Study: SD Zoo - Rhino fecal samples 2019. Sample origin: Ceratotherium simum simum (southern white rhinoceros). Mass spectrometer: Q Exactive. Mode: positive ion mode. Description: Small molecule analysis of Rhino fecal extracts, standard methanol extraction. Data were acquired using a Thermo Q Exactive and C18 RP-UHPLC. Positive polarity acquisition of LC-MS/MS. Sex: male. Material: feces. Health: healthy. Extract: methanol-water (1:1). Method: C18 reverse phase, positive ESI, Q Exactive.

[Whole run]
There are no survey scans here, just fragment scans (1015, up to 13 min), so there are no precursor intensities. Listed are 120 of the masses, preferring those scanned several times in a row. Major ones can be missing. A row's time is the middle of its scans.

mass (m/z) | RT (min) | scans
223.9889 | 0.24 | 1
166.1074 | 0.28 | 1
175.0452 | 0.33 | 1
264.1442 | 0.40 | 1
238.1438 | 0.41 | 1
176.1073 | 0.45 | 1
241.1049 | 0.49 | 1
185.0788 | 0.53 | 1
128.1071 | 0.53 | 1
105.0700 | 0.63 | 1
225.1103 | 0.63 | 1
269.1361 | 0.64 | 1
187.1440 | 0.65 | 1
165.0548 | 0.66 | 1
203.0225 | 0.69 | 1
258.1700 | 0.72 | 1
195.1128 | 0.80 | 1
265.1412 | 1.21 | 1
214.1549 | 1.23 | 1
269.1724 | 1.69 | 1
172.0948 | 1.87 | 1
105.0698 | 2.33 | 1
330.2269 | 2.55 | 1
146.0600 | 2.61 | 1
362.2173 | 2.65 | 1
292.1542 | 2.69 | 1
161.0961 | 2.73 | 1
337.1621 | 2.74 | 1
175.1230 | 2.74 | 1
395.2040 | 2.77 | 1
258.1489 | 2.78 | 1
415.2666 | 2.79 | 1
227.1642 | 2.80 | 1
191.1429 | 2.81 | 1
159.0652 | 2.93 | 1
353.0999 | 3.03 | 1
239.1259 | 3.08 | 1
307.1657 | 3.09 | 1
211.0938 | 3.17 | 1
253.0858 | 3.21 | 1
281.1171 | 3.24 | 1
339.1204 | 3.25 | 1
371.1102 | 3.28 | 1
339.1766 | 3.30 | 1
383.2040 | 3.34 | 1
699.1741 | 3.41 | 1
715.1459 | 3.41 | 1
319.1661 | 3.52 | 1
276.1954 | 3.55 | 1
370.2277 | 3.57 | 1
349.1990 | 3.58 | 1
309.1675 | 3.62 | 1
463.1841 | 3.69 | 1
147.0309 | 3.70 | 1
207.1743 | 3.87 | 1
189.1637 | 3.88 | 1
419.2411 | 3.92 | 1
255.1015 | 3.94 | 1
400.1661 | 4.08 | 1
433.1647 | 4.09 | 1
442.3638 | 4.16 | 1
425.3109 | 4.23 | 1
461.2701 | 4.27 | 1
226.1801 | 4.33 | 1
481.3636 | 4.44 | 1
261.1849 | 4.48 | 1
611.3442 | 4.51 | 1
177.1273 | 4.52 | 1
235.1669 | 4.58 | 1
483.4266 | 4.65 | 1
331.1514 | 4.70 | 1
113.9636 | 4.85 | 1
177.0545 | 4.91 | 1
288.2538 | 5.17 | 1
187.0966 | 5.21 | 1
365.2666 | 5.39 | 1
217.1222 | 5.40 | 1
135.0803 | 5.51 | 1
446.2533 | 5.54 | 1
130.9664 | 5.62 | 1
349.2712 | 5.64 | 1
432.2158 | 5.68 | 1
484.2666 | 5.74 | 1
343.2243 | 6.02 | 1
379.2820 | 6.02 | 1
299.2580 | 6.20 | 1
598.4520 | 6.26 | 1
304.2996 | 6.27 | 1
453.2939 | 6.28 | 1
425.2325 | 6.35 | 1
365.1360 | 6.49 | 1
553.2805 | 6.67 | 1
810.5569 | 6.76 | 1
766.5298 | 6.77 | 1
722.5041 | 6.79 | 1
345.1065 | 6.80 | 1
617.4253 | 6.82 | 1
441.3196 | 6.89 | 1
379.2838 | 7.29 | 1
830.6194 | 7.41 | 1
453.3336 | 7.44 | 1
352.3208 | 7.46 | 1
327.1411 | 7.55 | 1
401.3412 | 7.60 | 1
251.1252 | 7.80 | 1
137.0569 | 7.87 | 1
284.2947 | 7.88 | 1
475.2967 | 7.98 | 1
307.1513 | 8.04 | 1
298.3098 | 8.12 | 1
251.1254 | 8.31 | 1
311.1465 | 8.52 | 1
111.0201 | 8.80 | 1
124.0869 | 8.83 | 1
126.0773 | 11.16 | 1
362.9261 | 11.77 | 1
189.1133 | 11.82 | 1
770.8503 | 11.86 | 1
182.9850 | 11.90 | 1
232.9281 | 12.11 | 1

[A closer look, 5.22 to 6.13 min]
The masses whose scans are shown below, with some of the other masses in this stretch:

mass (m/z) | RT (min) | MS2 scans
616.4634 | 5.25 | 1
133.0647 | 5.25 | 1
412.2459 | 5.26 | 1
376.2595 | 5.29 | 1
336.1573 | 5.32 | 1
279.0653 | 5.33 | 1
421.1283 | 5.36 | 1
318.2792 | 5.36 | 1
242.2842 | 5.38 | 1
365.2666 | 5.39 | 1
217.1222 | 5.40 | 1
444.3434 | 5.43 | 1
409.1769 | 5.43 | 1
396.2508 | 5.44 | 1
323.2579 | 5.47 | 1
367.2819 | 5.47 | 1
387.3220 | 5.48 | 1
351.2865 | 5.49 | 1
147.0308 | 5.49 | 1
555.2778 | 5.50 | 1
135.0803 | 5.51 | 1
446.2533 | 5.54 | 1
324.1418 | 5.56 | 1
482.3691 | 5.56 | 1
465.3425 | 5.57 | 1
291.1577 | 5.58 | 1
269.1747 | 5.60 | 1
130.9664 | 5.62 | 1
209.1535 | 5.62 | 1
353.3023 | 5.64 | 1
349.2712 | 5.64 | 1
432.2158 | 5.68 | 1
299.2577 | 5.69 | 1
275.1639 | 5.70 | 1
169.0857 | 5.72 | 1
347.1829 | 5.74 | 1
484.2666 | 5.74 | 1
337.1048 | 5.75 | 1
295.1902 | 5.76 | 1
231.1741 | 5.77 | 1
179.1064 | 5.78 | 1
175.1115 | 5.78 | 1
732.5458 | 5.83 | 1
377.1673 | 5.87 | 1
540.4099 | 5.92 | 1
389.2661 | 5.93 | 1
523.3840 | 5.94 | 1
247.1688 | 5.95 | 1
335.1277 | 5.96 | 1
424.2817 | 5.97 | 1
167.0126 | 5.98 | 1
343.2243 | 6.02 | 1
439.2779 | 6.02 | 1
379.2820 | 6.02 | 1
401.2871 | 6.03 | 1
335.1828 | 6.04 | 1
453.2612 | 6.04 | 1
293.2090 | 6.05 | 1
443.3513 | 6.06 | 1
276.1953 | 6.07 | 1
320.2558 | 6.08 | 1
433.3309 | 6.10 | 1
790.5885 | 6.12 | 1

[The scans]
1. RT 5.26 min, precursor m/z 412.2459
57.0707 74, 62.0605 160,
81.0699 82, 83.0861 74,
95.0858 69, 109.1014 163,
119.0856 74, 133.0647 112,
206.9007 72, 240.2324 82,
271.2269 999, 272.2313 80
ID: Level 3: LPE 13:0 | C18H38NO7P | [M+H]+. Branching and the place of the chain on the backbone are not determined.

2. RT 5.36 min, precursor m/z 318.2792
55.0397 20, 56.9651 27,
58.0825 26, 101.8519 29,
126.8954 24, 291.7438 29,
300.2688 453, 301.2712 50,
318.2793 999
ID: Composition C21H36NO+; not identified further. (p = 0.95)

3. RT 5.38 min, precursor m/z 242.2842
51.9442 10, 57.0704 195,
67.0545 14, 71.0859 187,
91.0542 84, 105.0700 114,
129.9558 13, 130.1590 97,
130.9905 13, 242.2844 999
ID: Composition C16H36N+; not identified further. (p = 1.00) Class: Organonitrogen compounds.

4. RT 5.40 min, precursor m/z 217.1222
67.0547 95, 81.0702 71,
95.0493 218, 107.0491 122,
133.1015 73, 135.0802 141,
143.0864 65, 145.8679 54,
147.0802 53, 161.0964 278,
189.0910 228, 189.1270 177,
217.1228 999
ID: Composition C14H17O2+; not identified further. (p = 0.99)

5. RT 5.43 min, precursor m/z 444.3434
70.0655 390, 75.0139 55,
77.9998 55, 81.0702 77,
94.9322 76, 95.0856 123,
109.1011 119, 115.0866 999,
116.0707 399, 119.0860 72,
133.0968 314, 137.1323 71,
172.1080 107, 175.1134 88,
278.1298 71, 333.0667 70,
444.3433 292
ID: C23H46N3O5+; most likely C23H45N3O5 as [M+H]+. No structure assigned. (p = 0.93). Class: Carboxylic acids and derivatives.
Structure candidates for C23H45N3O5 [M+H]+, most likely first:
- CCCCCCCCCCCCCC(O)CC(=O)NCC(=O)NC(CCCN)C(=O)O (in silico) (21%)
- other (79%)

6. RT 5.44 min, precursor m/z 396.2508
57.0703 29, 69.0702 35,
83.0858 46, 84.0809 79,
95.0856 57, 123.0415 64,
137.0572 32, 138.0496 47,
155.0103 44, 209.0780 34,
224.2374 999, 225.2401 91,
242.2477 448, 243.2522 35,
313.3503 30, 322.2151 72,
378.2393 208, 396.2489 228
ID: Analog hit: LPE O-16:1 | [M+H]+ | delta -42.0470 | -C3H6. (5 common, 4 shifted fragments) Formula C18H38NO6P, [M+H]+. Likely change: C3H6 fewer (shorter chain). The formula is firmer than the structure.

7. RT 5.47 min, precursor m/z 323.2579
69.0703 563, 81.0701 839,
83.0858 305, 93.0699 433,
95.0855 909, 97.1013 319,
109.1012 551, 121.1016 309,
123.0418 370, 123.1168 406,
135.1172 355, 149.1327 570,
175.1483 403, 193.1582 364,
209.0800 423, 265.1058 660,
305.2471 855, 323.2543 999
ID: Composition C20H35O3+; not identified further. (p = 1.00)

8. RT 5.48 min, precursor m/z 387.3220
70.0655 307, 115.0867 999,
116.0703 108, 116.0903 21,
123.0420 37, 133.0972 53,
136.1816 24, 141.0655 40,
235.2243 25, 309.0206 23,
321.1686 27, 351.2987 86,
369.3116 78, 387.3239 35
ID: [M+H]+ of C21H42N2O4. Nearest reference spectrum 3-hydroxyhexadecanoyl ornithine, CCCCCCCCCCCCCC(O)CC(=O)NC(CCCN)C(=O)O; the fit is partial, so an isomer is as likely. The isomer (3-hydroxypentadecanoyl)lysine fits about as well.

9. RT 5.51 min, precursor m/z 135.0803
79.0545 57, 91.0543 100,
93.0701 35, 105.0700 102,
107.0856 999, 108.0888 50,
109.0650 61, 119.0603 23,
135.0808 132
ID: Composition C9H11O+; not identified further. (p = 1.00) Class: Benzene and substituted derivatives. May be an in-source fragment.

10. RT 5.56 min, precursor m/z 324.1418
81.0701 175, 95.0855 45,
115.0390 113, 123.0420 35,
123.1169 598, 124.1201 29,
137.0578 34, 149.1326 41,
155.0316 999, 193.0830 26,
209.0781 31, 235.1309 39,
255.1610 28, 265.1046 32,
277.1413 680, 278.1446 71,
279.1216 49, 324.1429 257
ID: C14H23NNaO6+; most likely C14H23NO6 as [M+Na]+. No structure assigned. (p = 0.96) Class: Fatty Acyls.

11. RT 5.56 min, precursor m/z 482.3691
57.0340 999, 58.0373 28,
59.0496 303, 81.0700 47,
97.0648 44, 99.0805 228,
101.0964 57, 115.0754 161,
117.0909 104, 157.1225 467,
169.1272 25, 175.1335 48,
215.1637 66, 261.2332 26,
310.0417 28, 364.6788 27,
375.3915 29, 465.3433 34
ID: C24H52NO8+; most likely C24H48O8 as [M+NH4]+. No structure assigned. (p = 0.87). Class: Organooxygen compounds.
Structure candidates for C24H48O8 [M+NH4]+, most likely first:
- C=CCOCC(C)OCC(C)OCC(C)OCC(C)OCC(C)OCC(C)OCC(C)O (in silico) (22%)
- other (78%)

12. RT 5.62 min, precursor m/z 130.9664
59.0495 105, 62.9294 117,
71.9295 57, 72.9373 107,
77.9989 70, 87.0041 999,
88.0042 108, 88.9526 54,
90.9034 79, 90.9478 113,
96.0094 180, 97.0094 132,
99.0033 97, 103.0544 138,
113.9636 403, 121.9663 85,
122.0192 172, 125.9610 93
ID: Likely iron adduct ion: FeC2H5NO2+. (p = 0.97)

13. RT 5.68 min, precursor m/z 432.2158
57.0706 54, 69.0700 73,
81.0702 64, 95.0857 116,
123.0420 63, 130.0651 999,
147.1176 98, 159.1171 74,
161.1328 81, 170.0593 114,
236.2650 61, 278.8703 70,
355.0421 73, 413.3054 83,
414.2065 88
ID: Fragments with one fitting formula: 161.1328 C12H17+, 159.1171 C12H15+, 130.0651 C9H8N+, 95.0857 C7H11+, 69.0700 C5H9+. Candidate ion formulas, none certain: C19H34N3O6S+ 0.67. Top candidate: [M+H]+ of C19H33N3O6S. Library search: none.

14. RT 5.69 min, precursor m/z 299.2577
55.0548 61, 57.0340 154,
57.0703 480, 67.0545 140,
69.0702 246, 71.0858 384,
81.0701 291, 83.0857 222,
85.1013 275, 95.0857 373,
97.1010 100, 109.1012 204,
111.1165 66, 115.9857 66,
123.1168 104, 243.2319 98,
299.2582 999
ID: Composition C18H35O3+; not identified further. (p = 1.00) Class: Glycerolipids.

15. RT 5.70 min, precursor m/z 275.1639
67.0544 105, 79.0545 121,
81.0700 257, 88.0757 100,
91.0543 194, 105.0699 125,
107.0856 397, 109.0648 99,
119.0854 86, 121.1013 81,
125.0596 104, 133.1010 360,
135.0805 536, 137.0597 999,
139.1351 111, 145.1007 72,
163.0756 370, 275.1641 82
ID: Composition C17H23O3+; not identified further. (p = 1.00)

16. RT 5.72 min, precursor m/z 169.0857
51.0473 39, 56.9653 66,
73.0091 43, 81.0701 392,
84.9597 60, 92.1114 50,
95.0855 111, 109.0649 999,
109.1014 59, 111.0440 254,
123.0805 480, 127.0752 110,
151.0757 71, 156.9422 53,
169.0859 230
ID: C9H13O3+; most likely C9H12O3 as [M+H]+. No structure assigned. (p = 0.88).
Structure candidates for C9H12O3 [M+H]+, most likely first:
- 3-methyl-2-(3-oxobutyl)-2H-furan-5-one, CC(=O)CCC1OC(=O)C=C1C (18%)
- 3,5-dimethyl-5-(2-oxopropyl)furan-2-one, CC(=O)CC1(C)C=C(C)C(=O)O1 (14%)
- CC(=O)CCC1=C(C)COC1=O (in silico) (7%)
- CC(=O)CC1OC(=O)C(C)=C1C (in silico) (3%)
- other (58%)

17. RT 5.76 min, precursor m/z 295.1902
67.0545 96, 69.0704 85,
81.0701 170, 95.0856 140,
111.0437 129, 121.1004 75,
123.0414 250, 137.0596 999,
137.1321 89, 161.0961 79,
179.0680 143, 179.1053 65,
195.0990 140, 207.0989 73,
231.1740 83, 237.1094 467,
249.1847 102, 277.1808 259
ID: Composition C17H27O4+; not identified further. (p = 1.00)

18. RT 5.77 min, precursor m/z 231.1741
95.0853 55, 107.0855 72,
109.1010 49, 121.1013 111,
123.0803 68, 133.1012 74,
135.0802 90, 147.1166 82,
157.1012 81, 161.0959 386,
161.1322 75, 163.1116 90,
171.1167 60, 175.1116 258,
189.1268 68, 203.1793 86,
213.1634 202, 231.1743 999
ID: Composition C16H23O+; not identified further. (p = 1.00)

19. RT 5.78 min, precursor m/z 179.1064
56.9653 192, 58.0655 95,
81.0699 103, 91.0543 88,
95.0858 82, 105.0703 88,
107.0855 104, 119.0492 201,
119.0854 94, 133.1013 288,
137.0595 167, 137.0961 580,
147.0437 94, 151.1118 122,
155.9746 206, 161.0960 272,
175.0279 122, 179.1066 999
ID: Composition C11H15O2+; not identified further. (p = 1.00)

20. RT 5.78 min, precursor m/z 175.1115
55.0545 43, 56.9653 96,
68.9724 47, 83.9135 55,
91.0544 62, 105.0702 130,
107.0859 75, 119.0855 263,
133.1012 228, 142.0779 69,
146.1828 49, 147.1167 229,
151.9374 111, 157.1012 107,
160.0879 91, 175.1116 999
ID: Composition C12H15O+; not identified further. (p = 0.99)

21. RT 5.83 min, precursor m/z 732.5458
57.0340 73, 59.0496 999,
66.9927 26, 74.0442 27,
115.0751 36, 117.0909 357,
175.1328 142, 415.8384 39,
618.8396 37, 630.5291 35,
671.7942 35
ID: PPG (12), CC(O)COC(C)COC(C)COC(C)COC(C)COC(C)COC(C)COC(C)COC(C)COC(C)COC(C)COC(C)CO; C36H74O13, [M+NH4]+. No standard was run. (p = 0.94). Class: Organooxygen compounds.
Structure candidates for C36H74O13 [M+NH4]+, most likely first:
- PPG (12), CC(O)COC(C)COC(C)COC(C)COC(C)COC(C)COC(C)COC(C)COC(C)COC(C)COC(C)COC(C)CO (94%)
- other (6%)

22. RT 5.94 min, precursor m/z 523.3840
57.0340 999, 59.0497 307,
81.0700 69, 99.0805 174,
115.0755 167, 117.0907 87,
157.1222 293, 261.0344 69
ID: Composition C27H55O9+; not identified further. (p = 0.94) Class: Organooxygen compounds.

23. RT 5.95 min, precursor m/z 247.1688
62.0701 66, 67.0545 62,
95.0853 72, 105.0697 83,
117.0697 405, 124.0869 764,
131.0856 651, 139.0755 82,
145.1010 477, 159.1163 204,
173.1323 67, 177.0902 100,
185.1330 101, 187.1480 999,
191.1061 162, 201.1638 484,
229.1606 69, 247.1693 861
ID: Composition C16H23O2+; not identified further. (p = 0.99)

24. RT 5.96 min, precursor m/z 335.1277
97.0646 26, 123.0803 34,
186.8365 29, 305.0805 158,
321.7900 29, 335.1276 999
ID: C21H19O4+; most likely C21H18O4 as [M+H]+. No structure assigned. (p = 0.74).
Structure candidates for C21H18O4 [M+H]+, most likely first:
- Isopongaflavone, COc1cc2c(c3oc(-c4ccccc4)cc(=O)c13)C=CC(C)(C)O2 (48%)
- other (52%)

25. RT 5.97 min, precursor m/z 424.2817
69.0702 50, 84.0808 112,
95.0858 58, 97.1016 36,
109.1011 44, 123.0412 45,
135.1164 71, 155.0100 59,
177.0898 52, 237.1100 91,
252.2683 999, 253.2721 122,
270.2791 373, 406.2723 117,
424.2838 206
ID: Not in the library, but it fragments like LPE O-16:1 offset by -14.0157 = -CH2. 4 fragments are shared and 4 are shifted. So [M+H]+ of C20H42NO6P. Most simply one CH2 fewer (demethylated form or lower homolog), position undetermined. The scaffold is a hypothesis.

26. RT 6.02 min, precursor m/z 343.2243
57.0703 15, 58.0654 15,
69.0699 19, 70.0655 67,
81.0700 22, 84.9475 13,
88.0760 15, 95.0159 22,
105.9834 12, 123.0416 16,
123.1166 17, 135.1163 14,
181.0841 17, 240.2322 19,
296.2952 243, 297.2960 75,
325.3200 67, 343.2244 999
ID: Fragments with one fitting formula: 123.1166 C9H15+, 81.0700 C6H9+, 70.0655 C4H8N+, 69.0699 C5H9+, 58.0654 C3H8N+. Formula: undetermined. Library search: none.

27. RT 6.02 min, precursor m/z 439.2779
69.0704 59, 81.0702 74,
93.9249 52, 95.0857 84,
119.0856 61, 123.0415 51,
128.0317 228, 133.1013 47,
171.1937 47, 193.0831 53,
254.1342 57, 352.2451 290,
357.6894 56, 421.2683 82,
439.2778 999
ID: C21H40N2NaO6+; most likely C21H40N2O6 as [M+Na]+. No structure assigned. (p = 0.98). Class: Carboxylic acids and derivatives.
Structure candidates for C21H40N2O6 [M+Na]+, most likely first:
- CCCCCCCCCCCCCC(O)CC(=O)NCC(=O)NC(CO)C(=O)O (in silico) (6%)
- CC(C)CCCCCCCCCCC(O)CC(=O)NCC(=O)NC(CO)C(=O)O (in silico) (5%)
- CC(C)CCCCCCCCCCCC(=O)NC(CO)C(=O)NC(CO)C(=O)O (in silico) (4%)
- other (85%)

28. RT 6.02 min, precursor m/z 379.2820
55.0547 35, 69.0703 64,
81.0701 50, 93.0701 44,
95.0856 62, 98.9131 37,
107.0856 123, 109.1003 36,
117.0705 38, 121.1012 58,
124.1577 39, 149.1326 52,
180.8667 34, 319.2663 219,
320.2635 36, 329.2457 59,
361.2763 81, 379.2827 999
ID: Fragments with one fitting formula: 149.1326 C11H17+, 121.1012 C9H13+, 107.0856 C8H11+, 95.0856 C7H11+, 69.0703 C5H9+. Formula: undetermined. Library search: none.

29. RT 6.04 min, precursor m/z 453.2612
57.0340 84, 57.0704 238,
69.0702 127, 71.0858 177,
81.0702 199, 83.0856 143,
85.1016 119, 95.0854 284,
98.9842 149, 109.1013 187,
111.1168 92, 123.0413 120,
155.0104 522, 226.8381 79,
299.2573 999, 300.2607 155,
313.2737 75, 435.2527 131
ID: Tentative composition C21H42O8P+. (p = 0.70) Class: Glycerophospholipids.

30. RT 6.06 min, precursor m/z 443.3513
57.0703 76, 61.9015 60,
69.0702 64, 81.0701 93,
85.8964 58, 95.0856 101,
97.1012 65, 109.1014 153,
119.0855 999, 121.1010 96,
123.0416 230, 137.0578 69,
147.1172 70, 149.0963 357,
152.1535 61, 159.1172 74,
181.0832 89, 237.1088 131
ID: C29H47O3+; most likely C29H46O3 as [M+H]+. No structure assigned. (p = 0.87). Class: Steroids and steroid derivatives.
Structure candidates for C29H46O3 [M+H]+, most likely first:
- 7-Oxocholesteryl acetate, CC(=O)OC1CCC2(C)C(=CC(=O)C3C2CCC2(C)C(C(C)CCCC(C)C)CCC32)C1 (36%)
- CC(=O)C1(O)CCC2(C)C(=CC(=O)C3C2CCC2(C)C(C(C)CCCC(C)C)CCC32)C1 (3%)
- other (61%)

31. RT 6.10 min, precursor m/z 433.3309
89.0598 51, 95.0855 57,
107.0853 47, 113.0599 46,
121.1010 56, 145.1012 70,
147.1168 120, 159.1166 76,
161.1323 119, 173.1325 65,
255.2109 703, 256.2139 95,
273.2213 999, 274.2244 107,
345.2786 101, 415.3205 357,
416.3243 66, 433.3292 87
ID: C27H45O4+; most likely C27H44O4 as [M+H]+. No structure assigned. (p = 0.96)

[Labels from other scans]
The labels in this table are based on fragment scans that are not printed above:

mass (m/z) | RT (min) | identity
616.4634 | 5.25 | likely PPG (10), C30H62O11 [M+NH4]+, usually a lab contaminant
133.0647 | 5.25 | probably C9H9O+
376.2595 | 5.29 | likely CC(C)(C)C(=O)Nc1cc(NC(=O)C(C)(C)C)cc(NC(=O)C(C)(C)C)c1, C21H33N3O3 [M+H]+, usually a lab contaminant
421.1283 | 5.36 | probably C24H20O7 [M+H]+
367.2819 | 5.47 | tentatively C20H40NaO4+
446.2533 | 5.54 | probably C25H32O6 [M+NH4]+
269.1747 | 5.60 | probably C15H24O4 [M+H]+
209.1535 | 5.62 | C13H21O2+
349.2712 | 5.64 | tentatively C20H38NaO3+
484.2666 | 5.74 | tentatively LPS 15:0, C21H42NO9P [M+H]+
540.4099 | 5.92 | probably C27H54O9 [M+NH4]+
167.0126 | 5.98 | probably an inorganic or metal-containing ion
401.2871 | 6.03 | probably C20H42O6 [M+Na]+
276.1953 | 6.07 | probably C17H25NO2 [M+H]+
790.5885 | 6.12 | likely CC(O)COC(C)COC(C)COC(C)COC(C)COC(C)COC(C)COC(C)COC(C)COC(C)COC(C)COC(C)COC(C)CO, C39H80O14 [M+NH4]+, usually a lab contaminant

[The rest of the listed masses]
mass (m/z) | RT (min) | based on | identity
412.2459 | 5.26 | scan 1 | LPE 13:0, C18H38NO7P [M+H]+
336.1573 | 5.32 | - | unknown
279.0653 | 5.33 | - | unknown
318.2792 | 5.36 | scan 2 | C21H36NO+
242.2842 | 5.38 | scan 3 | C16H36N+
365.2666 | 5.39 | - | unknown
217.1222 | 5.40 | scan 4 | C14H17O2+
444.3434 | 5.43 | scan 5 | probably C23H45N3O5 [M+H]+
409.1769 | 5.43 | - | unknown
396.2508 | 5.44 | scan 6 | probably C18H38NO6P [M+H]+
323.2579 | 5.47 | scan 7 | C20H35O3+
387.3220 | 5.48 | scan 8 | tentatively 3-hydroxyhexadecanoyl ornithine or an isomer, C21H42N2O4 [M+H]+
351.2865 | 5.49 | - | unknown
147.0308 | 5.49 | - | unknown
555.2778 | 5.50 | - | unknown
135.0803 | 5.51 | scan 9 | C9H11O+
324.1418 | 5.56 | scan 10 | probably C14H23NO6 [M+Na]+
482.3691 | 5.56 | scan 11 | probably C24H48O8 [M+NH4]+
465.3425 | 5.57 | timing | probably [M+H]+ of the molecule that gives 482.3691 (C24H48O8)
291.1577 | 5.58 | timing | probably [M+Na]+ of the molecule that gives 269.1747 (C15H24O4)
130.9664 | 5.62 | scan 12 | probably an iron adduct ion
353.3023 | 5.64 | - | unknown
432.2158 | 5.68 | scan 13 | unknown
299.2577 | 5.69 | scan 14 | C18H35O3+
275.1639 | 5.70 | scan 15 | C17H23O3+
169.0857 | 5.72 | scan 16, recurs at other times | probably C9H12O3 [M+H]+ (perhaps background, or a peak's tail)
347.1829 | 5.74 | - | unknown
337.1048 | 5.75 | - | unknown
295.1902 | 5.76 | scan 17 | C17H27O4+
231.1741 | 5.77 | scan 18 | C16H23O+
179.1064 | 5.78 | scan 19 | C11H15O2+
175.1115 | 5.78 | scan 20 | C12H15O+
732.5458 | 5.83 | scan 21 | PPG (12), C36H74O13 [M+NH4]+, usually a lab contaminant
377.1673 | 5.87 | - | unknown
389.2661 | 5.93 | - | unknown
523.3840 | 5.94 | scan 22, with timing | probably [M+H]+ of the molecule that gives 540.4099 (C27H54O9)
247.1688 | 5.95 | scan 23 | C16H23O2+
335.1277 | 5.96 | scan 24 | probably C21H18O4 [M+H]+
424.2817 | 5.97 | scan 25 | probably C20H42NO6P [M+H]+
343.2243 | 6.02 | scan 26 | unknown
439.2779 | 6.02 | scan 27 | probably C21H40N2O6 [M+Na]+
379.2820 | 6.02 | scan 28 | unknown
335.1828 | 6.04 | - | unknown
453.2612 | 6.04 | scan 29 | tentatively C21H42O8P+
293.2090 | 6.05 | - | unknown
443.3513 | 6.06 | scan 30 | probably C29H46O3 [M+H]+
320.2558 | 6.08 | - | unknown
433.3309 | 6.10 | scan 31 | probably C27H44O4 [M+H]+

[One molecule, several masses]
- At 5.56 min, 2 masses probably come from one molecule, C24H48O8: 482.3691 [M+NH4]+ and 465.3425 [M+H]+.
- At 5.60 min, 2 masses probably come from one molecule, C15H24O4: 269.1747 [M+H]+ and 291.1577 [M+Na]+.
- At 5.92 min, 2 masses probably come from one molecule, C27H54O9: 540.4099 [M+NH4]+ and 523.3840 [M+H]+.